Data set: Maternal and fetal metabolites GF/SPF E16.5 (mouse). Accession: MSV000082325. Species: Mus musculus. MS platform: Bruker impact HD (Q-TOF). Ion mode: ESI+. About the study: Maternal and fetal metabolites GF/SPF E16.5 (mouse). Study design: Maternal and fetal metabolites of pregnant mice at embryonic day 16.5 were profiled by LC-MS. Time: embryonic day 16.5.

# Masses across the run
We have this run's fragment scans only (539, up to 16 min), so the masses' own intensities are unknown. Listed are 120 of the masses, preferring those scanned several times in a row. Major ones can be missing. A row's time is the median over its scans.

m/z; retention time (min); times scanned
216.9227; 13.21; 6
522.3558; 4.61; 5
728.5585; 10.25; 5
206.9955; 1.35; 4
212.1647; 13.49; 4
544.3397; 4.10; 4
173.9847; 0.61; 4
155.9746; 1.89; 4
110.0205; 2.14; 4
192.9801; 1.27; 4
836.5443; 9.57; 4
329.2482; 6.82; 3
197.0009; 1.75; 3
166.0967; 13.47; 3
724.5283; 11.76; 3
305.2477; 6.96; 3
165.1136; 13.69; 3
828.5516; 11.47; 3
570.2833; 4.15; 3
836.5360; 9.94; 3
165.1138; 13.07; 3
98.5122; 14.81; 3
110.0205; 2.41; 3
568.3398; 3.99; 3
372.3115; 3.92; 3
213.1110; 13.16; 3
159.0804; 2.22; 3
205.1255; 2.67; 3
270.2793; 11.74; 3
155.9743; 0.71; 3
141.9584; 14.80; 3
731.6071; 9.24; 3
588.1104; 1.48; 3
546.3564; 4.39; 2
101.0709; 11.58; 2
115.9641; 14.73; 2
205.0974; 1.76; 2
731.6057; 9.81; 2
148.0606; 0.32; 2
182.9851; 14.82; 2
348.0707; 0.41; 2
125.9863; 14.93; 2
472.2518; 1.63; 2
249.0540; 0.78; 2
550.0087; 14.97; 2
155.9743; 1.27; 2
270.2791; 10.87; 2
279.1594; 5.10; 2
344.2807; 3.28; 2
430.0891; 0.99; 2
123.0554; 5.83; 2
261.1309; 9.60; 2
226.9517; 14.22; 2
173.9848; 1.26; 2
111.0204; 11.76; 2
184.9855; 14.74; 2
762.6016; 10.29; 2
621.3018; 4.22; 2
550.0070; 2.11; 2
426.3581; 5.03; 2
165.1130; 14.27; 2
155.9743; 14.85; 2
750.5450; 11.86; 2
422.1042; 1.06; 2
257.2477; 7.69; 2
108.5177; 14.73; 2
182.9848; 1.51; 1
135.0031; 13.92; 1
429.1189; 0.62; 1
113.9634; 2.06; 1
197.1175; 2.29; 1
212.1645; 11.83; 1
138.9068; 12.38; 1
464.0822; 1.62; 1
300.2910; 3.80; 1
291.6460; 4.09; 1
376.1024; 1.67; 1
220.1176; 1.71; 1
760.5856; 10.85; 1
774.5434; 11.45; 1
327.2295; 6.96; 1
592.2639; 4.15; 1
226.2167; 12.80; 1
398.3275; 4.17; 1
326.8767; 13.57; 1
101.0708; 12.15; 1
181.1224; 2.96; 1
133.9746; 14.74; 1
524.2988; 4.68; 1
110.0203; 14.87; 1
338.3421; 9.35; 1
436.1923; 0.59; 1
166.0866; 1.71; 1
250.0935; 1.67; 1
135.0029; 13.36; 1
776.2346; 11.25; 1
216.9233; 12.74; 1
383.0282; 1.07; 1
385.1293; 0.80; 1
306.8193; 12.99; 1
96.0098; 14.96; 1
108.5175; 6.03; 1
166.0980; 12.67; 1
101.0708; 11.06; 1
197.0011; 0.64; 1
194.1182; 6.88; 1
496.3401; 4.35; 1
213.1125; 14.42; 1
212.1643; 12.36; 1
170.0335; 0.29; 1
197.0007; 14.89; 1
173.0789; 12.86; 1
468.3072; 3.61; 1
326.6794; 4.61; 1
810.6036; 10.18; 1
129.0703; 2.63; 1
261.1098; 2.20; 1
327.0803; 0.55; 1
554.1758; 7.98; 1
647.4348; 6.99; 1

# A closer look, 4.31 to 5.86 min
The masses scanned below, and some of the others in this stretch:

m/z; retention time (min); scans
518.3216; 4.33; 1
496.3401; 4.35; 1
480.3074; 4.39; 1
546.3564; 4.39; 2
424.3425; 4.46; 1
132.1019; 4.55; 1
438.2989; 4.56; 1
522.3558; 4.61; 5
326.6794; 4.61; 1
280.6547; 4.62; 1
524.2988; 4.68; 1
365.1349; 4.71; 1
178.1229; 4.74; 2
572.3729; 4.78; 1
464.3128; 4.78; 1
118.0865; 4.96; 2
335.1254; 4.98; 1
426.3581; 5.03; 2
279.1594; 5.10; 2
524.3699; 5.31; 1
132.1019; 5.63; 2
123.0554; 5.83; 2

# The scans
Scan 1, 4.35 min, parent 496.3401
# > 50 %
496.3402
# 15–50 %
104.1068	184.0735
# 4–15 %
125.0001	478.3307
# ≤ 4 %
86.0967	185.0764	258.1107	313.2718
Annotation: LPC 16:0, C24H50NO7P, [M+H]+; lysophosphatidylcholine by its class-specific fragments.
Peaks:
- 496.3402 = precursor
- 478.3307 = C24H49NO6P+
- 313.2718 = C19H37O3+
- 184.0735 = C5H15NO4P+
- 125.0001 = C2H6O4P+
- 104.1068 = C5H14NO+

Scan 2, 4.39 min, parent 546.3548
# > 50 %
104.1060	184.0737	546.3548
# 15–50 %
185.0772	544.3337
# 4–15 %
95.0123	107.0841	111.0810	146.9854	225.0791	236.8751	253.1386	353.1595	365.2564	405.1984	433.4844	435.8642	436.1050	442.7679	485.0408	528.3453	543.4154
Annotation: Tentatively the lipid LPC 20:3 (C28H52NO7P, [M+H]+).
Peaks:
- 546.3548 = precursor
- 528.3453 = C28H51NO6P+
- 184.0737 = C5H15NO4P+
- 111.0810 = C7H11O+
- 107.0841 = C8H11+
- 104.1060 = C5H14NO+
- 95.0123 = C5H3O2+

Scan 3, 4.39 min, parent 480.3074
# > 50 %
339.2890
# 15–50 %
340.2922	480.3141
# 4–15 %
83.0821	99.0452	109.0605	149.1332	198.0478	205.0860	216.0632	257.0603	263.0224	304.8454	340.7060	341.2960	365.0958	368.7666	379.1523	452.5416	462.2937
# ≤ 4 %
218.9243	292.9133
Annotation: Lipid: LPE 18:1 (C23H46NO7P, [M+H]+).
Peaks:
- 462.2937 = C23H45NO6P+
- 339.2890 = C21H39O3+
- 216.0632 = C5H15NO6P+
- 205.0860 = C12H13O3+

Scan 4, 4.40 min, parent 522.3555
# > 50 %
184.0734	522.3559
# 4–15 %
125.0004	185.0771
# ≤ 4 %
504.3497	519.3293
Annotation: Ion formula C26H53NO7P+; adduct and structure open. Class: Glycerophospholipids. This scan alone may not settle the call.
Peaks:
- 522.3559 = precursor
- 184.0734 = C5H15NO4P+
- 125.0004 = C2H6O4P+

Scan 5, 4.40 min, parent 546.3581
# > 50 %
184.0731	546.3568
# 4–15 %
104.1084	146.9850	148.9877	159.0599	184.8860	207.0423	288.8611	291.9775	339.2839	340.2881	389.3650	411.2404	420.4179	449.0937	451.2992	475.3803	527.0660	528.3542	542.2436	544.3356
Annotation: Tentatively the lipid LPC 20:3 (C28H52NO7P, [M+H]+). This scan alone may not settle the call.
Peaks:
- 546.3568 = precursor
- 389.3650 = C26H47NO+•
- 184.0731 = C5H15NO4P+

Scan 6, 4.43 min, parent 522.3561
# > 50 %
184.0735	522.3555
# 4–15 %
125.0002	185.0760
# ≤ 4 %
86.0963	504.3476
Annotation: Ion formula C26H53NO7P+; adduct and structure open. Class: Glycerophospholipids.
Peaks:
- 522.3555 = precursor
- 184.0735 = C5H15NO4P+
- 125.0002 = C2H6O4P+

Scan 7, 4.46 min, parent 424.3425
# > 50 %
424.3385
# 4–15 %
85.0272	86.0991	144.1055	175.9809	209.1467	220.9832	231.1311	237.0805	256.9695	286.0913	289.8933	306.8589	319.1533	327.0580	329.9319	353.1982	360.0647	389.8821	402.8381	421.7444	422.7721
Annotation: Tentative composition C25H46NO4+.

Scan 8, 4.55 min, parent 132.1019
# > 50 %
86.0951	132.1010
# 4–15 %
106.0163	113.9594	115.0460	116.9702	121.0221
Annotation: C6H14NO2+; most likely C6H13NO2 as [M+H]+. No structure assigned. Class: Carboxylic acids and derivatives.
Peaks:
- 132.1010 = precursor
- 86.0951 = C5H12N+
Structure candidates for C6H13NO2 [M+H]+, most likely first:
- Isoleucine, CCC(C)C(N)C(=O)O (20%)
- Leucine, CC(C)CC(N)C(=O)O (5%)
- none of these (75%)

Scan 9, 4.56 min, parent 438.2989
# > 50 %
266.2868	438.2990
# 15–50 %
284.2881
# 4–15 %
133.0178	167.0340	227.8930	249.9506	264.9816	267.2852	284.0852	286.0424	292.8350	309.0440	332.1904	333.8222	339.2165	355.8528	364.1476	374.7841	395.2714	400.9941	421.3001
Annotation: Tentative composition C21H45NO6P+. This scan alone may not settle the call.

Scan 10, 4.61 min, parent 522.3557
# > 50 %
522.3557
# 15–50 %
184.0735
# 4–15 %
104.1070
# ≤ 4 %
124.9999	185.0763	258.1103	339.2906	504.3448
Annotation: Lipid: LPC 18:1 (C26H52NO7P, [M+H]+).
Peaks:
- 522.3557 = precursor
- 504.3448 = C26H51NO6P+
- 184.0735 = C5H15NO4P+
- 124.9999 = C2H6O4P+
- 104.1070 = C5H14NO+

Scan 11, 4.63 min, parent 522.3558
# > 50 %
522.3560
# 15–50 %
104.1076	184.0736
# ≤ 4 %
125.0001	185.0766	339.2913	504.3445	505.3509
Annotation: Fragments are those of a lysophosphatidylcholine. Mass fits LPC 18:1, C26H52NO7P, as [M+H]+.
Peaks:
- 522.3560 = precursor
- 504.3445 = C26H51NO6P+
- 184.0736 = C5H15NO4P+
- 125.0001 = C2H6O4P+
- 104.1076 = C5H14NO+

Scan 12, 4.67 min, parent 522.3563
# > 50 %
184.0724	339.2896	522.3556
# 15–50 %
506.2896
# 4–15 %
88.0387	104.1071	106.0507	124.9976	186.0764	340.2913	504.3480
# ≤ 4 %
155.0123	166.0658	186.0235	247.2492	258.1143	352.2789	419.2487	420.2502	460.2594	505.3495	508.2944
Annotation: Fragments are those of a lysophosphatidylcholine. Mass fits LPC 18:1, C26H52NO7P, as [M+H]+. The chain is known only by its carbons and double bonds.
Peaks:
- 522.3556 = precursor
- 420.2502 = C20H39NO6P+
- 339.2896 = C21H39O3+
- 184.0724 = C5H15NO4P+
- 166.0658 = C12H8N+
- 106.0507 = C3H8NO3+
- 104.1071 = C5H14NO+
- 88.0387 = C3H6NO2+

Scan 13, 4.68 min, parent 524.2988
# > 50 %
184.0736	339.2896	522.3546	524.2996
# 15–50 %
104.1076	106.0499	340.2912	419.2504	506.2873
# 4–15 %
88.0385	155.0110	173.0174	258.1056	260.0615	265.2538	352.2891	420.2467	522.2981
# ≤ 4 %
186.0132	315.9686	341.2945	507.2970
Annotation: Ion formula C24H47NO9P+; adduct and structure open. Class: Glycerophospholipids.
Peaks:
- 506.2873 = C24H45NO8P+
- 420.2467 = C20H39NO6P+
- 339.2896 = C21H39O3+
- 184.0736 = C5H15NO4P+
- 155.0110 = C3H8O5P+
- 106.0499 = C3H8NO3+
- 104.1076 = C5H14NO+
- 88.0385 = C3H6NO2+

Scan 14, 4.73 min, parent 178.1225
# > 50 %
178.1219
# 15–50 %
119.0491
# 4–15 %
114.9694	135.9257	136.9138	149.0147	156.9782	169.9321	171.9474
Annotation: Tentative composition C11H16NO+.

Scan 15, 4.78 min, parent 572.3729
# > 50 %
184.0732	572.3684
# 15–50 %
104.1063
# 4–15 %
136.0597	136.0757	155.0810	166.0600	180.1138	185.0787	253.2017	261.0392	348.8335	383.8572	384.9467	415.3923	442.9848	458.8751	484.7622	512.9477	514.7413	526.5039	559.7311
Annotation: LPC 22:4, C30H54NO7P, [M+H]+; lysophosphatidylcholine by its class-specific fragments.
Peaks:
- 572.3684 = precursor
- 415.3923 = C29H51O+
- 184.0732 = C5H15NO4P+
- 136.0757 = C8H10NO+
- 136.0597 = C4H10NO4+
- 104.1063 = C5H14NO+

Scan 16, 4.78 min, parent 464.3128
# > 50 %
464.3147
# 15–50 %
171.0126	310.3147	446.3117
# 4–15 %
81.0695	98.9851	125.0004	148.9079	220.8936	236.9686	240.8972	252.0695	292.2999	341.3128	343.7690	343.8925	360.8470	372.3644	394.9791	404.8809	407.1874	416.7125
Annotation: Tentative composition C23H47NO6P+. This scan alone may not settle the call.

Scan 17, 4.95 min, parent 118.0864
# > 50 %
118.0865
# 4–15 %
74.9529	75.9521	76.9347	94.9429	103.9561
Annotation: Ion formula C5H12NO2+; adduct and structure open.

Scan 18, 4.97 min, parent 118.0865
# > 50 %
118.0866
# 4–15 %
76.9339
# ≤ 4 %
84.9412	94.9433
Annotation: Tentative composition C5H12NO2+.

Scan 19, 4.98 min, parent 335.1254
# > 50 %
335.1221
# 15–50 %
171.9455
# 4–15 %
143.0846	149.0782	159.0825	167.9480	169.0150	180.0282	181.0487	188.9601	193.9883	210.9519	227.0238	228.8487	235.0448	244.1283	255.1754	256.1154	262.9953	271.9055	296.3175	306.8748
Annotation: Ion formula C19H20NaO4+; adduct and structure open. Another ion of the same compound would help confirm this.

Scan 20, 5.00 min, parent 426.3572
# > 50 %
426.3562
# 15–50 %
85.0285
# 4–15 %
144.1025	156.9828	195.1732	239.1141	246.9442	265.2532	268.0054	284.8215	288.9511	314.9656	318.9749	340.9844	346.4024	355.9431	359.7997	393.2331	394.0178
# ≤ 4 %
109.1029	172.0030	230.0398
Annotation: Tentative composition C25H48NO4+.

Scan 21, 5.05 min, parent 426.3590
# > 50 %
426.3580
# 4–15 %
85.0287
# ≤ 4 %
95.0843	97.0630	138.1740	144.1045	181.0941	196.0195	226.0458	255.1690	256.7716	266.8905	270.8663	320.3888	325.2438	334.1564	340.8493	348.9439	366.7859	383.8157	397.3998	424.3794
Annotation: Tentative composition C25H48NO4+. This scan alone may not settle the call.

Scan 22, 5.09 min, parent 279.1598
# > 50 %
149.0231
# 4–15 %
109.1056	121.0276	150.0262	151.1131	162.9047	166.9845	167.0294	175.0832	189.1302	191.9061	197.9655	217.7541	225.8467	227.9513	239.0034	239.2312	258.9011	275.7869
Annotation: C16H23O4+; most likely C16H22O4 as [M+H]+. No structure assigned. Class: Benzene and substituted derivatives.
Peaks:
- 149.0231 = C8H5O3+
- 121.0276 = C7H5O2+

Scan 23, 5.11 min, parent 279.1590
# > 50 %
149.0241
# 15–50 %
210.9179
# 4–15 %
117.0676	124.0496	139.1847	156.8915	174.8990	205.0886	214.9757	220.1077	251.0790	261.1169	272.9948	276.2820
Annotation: Ion formula C16H23O4+; adduct and structure open.

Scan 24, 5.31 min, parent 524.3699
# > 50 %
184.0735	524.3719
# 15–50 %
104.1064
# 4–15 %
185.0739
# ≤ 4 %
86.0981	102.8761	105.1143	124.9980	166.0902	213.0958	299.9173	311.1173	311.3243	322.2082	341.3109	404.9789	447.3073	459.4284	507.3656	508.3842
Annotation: LPC 18:0, C26H54NO7P, [M+H]+; lysophosphatidylcholine by its class-specific fragments.
Peaks:
- 524.3719 = precursor
- 184.0735 = C5H15NO4P+
- 104.1064 = C5H14NO+

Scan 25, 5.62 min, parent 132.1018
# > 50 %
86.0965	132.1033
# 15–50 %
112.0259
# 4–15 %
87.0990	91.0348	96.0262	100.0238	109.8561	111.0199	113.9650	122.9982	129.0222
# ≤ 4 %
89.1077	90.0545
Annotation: Neutral losses: CH2O2 to 86.0965. Small ions: 86.0965 C5H12N+. Possible markers: 86.0965 (leucine or isoleucine immonium). Formula candidates: C6H14NO2+, score 0.15.

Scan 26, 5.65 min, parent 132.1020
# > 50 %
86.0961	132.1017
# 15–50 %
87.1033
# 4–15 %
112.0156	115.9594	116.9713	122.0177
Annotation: C6H14NO2+; most likely C6H13NO2 as [M+H]+. No structure assigned. Class: Carboxylic acids and derivatives.
Peaks:
- 132.1017 = precursor
- 86.0961 = C5H12N+
Structure candidates for C6H13NO2 [M+H]+, most likely first:
- Leucine, CC(C)CC(N)C(=O)O (29%)
- Isoleucine, CCC(C)C(N)C(=O)O (9%)
- none of these (62%)

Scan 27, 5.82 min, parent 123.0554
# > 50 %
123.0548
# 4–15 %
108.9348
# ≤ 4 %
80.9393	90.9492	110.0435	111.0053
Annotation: Tentative composition C6H7N2O+.

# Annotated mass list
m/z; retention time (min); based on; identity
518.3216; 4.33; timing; probably [M+Na]+ of the molecule that gives 496.3401 (LPC 16:0)
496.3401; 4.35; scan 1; LPC 16:0, C24H50NO7P [M+H]+
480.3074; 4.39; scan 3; LPE 18:1, C23H46NO7P [M+H]+
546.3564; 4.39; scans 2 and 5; tentatively LPC 20:3, C28H52NO7P [M+H]+
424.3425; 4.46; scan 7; tentatively C25H46NO4+
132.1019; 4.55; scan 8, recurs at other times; probably C6H13NO2 [M+H]+ (perhaps background, or a peak's tail)
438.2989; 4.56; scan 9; tentatively C21H45NO6P+
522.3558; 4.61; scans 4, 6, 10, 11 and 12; LPC 18:1, C26H52NO7P [M+H]+
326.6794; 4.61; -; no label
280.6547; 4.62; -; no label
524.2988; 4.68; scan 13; C24H47NO9P+
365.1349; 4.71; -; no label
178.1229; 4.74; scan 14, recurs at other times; tentatively C11H16NO+ (perhaps background, or a peak's tail)
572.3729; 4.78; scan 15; LPC 22:4, C30H54NO7P [M+H]+
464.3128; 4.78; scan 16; tentatively C23H47NO6P+
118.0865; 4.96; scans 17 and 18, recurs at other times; probably C5H12NO2+ (perhaps background, or a peak's tail)
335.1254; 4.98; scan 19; probably C19H20NaO4+
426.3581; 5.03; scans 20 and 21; tentatively C25H48NO4+
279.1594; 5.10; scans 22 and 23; probably C16H22O4 [M+H]+
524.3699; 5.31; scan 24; LPC 18:0, C26H54NO7P [M+H]+
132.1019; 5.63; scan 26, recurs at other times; probably C6H13NO2 [M+H]+ (perhaps background, or a peak's tail)
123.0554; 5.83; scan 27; tentatively C6H7N2O+

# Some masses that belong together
- At 4.35 min, 2 masses probably come from one molecule, LPC 16:0 (C24H50NO7P): 496.3401 [M+H]+ and 518.3216 [M+Na]+.